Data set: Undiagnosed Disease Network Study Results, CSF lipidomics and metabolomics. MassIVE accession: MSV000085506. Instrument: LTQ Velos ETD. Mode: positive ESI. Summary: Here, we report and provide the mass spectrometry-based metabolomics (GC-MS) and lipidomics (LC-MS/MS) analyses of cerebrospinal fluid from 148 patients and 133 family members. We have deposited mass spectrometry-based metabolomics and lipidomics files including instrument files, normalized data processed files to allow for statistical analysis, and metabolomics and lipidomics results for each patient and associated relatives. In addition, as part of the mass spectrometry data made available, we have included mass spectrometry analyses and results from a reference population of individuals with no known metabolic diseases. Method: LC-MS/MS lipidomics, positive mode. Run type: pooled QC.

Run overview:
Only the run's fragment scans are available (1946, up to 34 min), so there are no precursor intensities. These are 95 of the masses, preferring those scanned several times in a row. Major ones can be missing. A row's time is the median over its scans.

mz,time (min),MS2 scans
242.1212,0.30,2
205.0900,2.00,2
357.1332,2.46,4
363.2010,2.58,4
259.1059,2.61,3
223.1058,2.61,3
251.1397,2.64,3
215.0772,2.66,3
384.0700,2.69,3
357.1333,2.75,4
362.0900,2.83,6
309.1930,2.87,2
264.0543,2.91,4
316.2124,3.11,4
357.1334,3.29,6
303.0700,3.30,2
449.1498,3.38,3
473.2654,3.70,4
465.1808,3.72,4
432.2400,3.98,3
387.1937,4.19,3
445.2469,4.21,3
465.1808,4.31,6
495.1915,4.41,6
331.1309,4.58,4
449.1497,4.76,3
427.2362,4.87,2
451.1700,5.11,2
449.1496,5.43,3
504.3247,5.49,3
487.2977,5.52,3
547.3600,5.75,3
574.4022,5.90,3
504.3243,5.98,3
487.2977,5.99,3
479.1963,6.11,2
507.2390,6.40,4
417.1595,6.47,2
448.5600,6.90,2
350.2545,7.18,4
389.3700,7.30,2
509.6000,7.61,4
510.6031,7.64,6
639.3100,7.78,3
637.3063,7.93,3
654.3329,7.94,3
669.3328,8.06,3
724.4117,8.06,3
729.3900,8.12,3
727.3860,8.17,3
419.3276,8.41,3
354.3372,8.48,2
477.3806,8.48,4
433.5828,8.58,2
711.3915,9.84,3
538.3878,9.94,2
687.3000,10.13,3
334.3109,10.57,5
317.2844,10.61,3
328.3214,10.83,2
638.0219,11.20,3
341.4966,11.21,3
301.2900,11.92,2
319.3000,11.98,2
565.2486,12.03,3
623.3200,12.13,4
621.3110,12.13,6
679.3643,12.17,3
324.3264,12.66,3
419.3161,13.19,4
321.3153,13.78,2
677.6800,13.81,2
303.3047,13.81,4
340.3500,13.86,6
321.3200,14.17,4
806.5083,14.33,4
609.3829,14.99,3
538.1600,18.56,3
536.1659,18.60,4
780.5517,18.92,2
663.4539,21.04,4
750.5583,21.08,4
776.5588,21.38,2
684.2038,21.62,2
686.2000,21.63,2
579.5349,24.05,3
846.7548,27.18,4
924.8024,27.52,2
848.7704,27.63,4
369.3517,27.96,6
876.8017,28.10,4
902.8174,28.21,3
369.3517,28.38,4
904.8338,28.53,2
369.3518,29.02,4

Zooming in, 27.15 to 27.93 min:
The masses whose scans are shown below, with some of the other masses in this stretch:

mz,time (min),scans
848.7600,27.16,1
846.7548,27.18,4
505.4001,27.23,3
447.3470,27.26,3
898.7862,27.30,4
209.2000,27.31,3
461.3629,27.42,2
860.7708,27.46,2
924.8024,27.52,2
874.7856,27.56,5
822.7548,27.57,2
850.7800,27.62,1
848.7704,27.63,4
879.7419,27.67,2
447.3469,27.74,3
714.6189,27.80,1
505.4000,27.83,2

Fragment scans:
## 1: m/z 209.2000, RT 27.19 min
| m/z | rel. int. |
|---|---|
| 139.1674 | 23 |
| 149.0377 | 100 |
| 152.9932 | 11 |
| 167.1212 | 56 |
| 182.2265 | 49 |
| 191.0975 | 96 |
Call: Reads as siloxane background ion. This scan alone may not settle the call.

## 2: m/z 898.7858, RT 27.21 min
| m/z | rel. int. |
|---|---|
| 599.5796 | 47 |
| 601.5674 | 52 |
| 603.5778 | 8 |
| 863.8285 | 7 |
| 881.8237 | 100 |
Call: Tentative composition C57H104NO6+. Some main peaks are unassigned, so the spectrum may be mixed.

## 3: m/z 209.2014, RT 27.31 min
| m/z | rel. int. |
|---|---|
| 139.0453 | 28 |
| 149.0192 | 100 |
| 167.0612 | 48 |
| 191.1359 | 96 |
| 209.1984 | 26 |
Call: Ion formula C13H25N2+; adduct and structure open. This scan alone may not settle the call. Some main peaks are unassigned, so the spectrum may be mixed.

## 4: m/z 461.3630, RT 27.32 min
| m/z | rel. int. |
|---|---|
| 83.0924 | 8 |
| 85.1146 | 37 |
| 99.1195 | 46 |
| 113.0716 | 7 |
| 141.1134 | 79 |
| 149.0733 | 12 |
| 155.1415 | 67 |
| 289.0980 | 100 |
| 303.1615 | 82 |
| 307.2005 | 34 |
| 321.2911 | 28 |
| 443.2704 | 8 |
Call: Tentative composition C29H49O4+. Another ion of the same compound would help confirm this. Some main peaks are unassigned, so the spectrum may be mixed.

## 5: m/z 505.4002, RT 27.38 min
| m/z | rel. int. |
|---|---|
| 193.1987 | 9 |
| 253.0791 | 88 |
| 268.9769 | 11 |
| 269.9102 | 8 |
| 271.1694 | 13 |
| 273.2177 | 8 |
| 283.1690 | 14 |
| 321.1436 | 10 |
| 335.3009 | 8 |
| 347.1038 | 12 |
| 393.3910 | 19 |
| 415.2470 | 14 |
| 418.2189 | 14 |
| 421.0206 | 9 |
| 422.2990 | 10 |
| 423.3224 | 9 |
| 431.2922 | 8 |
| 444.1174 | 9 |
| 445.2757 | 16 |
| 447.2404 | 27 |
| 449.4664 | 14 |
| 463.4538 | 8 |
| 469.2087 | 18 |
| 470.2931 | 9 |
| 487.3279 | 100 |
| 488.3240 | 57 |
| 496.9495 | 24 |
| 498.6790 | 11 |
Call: Tentative composition C30H53N2O4+. This scan alone may not settle the call.

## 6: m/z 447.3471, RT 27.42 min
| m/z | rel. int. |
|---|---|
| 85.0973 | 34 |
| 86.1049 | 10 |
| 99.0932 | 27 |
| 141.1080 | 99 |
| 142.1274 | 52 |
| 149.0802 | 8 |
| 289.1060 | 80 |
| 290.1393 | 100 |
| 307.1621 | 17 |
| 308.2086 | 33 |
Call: Tentative composition C28H47O4+. This scan alone may not settle the call. Some main peaks are unassigned, so the spectrum may be mixed.

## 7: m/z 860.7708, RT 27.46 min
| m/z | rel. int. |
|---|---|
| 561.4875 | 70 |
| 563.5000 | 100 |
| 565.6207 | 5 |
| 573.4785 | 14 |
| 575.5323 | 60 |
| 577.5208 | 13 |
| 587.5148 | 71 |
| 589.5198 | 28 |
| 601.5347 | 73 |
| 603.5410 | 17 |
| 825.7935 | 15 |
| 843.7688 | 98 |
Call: Ion formula C54H102NO6+; adduct and structure open. Class: Glycerolipids.
Peaks: 561.4875: C36H65O4+; 573.4785: C36H63NO4+•; 577.5208: C37H69O4+; 589.5198: C38H69O4+; 843.7688: C54H101NO5+•

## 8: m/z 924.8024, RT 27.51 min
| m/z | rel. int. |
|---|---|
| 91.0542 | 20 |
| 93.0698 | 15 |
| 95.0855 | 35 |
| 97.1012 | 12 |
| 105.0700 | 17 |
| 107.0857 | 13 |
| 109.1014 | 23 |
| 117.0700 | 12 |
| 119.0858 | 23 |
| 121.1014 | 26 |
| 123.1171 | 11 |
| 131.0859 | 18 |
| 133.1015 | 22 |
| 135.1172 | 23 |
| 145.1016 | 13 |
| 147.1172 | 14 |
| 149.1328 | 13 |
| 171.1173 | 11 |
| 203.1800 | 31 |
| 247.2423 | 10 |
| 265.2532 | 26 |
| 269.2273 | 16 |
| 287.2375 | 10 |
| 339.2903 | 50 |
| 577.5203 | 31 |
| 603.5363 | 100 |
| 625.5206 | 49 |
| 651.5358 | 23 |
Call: triacylglycerol; TG 56:6; C59H102O6; [M+NH4]+. Only the total of carbons and double bonds is known.
Peaks: 91.0542: C7H7+; 93.0698: C7H9+; 95.0855: C7H11+; 97.1012: C7H13+; 105.0700: C8H9+; 107.0857: C8H11+; 109.1014: C8H13+; 117.0700: C9H9+; 119.0858: C9H11+; 121.1014: C9H13+; 123.1171: C9H15+; 131.0859: C10H11+; 133.1015: C10H13+; 135.1172: C10H15+; 145.1016: C11H13+; 147.1172: C11H15+; 149.1328: C11H17+; 171.1173: C13H15+; 203.1800: C15H23+; 247.2423: C18H31+; 265.2532: C18H33O+; 269.2273: C20H29+; 287.2375: C20H31O+; 339.2903: C21H39O3+; 577.5203: C37H69O4+; 603.5363: C39H71O4+; 625.5206: C41H69O4+; 651.5358: C43H71O4+

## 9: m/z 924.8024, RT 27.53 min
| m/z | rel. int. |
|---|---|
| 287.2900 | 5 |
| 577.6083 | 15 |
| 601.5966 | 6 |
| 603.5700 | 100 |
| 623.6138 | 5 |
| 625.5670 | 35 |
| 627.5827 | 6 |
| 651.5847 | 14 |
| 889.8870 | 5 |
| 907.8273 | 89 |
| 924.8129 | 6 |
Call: Ion formula C59H106NO6+; adduct and structure open. This scan alone may not settle the call.
Peaks: 603.5700: C40H75O3+; 623.6138: C44H79O+; 924.8129: C59H106NO6+ precursor

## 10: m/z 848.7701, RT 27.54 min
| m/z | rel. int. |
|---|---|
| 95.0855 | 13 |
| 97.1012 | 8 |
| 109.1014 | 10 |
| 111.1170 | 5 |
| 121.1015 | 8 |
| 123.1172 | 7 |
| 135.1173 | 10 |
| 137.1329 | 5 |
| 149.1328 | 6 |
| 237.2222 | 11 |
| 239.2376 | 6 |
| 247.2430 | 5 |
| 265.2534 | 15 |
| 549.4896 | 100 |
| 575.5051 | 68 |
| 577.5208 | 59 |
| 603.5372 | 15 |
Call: Level 3: TG 50:2 | C53H98O6 | [M+NH4]+.
Peaks: 95.0855: C7H11+; 97.1012: C7H13+; 109.1014: C8H13+; 111.1170: C8H15+; 121.1015: C9H13+; 123.1172: C9H15+; 135.1173: C10H15+; 137.1329: C10H17+; 149.1328: C11H17+; 237.2222: C16H29O+; 239.2376: C16H31O+; 247.2430: C18H31+; 265.2534: C18H33O+; 549.4896: C35H65O4+; 575.5051: C37H67O4+; 577.5208: C37H69O4+; 603.5372: C39H71O4+

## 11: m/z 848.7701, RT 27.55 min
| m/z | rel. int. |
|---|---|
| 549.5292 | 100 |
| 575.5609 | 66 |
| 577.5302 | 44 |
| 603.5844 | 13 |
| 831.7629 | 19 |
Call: Ion formula C53H102NO6+; adduct and structure open. This scan alone may not settle the call.

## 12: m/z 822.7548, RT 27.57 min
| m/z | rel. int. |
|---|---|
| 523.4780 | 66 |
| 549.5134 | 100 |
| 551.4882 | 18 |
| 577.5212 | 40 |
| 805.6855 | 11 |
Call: Ion formula C51H100NO6+; adduct and structure open. Class: Glycerolipids.
Peaks: 577.5212: C37H69O4+

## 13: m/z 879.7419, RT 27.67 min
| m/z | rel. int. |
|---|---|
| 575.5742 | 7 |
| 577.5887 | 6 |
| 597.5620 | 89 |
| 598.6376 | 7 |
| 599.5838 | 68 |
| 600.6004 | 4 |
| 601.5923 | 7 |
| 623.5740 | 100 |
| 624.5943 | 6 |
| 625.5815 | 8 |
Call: Ion C55H100NaO6+, likely [M+Na]+ of C55H100O6; structure open. This scan alone may not settle the call.
Peaks: 575.5742: C37H76NaO2+; 597.5620: C41H73O2+; 623.5740: C41H76NaO2+

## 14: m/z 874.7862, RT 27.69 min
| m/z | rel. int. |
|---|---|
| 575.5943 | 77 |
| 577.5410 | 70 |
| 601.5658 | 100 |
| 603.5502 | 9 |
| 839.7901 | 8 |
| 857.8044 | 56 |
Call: Ion formula C55H104NO6+; adduct and structure open. This scan alone may not settle the call.

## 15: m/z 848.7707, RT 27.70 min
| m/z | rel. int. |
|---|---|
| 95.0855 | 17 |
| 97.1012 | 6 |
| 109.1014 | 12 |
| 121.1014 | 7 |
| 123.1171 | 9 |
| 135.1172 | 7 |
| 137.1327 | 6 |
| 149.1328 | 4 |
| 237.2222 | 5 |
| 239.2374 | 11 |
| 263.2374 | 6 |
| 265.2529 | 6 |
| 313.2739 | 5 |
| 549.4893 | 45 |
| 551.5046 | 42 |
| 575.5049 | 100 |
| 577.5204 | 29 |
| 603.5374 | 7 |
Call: [M+NH4]+ of TG 50:2, C53H98O6 (rule-based lipid annotation). Only the total of carbons and double bonds is known.
Peaks: 95.0855: C7H11+; 97.1012: C7H13+; 109.1014: C8H13+; 121.1014: C9H13+; 123.1171: C9H15+; 135.1172: C10H15+; 137.1327: C10H17+; 149.1328: C11H17+; 237.2222: C16H29O+; 239.2374: C16H31O+; 263.2374: C18H31O+; 265.2529: C18H33O+; 313.2739: C19H37O3+; 549.4893: C35H65O4+; 551.5046: C35H67O4+; 575.5049: C37H67O4+; 577.5204: C37H69O4+; 603.5374: C39H71O4+

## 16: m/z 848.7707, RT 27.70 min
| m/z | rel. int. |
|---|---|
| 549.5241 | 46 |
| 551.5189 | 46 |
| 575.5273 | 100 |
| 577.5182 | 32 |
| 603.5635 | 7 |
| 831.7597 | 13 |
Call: Ion C53H102NO6+, likely [M+NH4]+ of C53H98O6; structure open. This scan alone may not settle the call.
Peaks: 549.5241: C36H69O3+; 575.5273: C34H71O6+; 577.5182: C37H69O4+

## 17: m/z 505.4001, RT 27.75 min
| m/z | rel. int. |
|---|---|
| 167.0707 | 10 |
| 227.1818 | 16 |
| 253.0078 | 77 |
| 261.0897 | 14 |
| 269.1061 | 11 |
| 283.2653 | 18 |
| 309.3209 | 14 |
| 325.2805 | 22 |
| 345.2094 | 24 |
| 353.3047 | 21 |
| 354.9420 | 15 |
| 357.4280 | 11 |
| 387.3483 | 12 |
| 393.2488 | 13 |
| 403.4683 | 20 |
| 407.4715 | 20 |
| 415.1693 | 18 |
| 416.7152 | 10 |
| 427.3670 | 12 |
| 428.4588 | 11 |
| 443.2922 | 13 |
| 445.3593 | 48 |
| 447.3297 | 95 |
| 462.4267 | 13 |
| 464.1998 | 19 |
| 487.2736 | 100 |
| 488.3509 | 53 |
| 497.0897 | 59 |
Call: Tentative composition C30H53N2O4+. This scan alone may not settle the call.

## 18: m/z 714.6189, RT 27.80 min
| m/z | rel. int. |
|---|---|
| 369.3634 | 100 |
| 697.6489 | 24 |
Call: Tentative composition C49H80NO2+. This scan alone may not settle the call.

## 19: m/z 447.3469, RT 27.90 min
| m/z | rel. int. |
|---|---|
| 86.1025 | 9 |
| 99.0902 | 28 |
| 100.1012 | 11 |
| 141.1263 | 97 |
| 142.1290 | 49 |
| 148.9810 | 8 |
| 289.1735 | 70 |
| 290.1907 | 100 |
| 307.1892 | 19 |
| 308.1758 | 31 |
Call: Tentative composition C28H47O4+. This scan alone may not settle the call. Some main peaks are unassigned, so the spectrum may be mixed.

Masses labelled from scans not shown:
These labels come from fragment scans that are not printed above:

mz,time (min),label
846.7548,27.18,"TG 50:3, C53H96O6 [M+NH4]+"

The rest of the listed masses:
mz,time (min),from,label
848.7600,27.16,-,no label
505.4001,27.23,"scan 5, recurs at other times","tentatively C30H53N2O4+ (perhaps background, or a peak's tail)"
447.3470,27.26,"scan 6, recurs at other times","tentatively C28H47O4+ (the spectrum may be mixed) (perhaps background, or a peak's tail)"
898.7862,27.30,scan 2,tentatively C57H104NO6+ (the spectrum may be mixed)
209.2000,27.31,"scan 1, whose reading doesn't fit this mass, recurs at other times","no label (perhaps background, or a peak's tail)"
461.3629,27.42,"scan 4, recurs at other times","tentatively C29H49O4+ (the spectrum may be mixed) (perhaps background, or a peak's tail)"
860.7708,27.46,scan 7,C54H102NO6+
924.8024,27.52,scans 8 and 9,"TG 56:6, C59H102O6 [M+NH4]+"
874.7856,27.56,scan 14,probably C55H104NO6+
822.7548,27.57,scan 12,C51H100NO6+
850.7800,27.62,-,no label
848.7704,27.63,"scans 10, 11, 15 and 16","TG 50:2, C53H98O6 [M+NH4]+"
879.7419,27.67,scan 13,probably C55H100O6 [M+Na]+
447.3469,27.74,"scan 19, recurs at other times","tentatively C28H47O4+ (the spectrum may be mixed) (perhaps background, or a peak's tail)"
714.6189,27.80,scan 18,tentatively C49H80NO2+
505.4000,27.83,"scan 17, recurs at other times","tentatively C30H53N2O4+ (perhaps background, or a peak's tail)"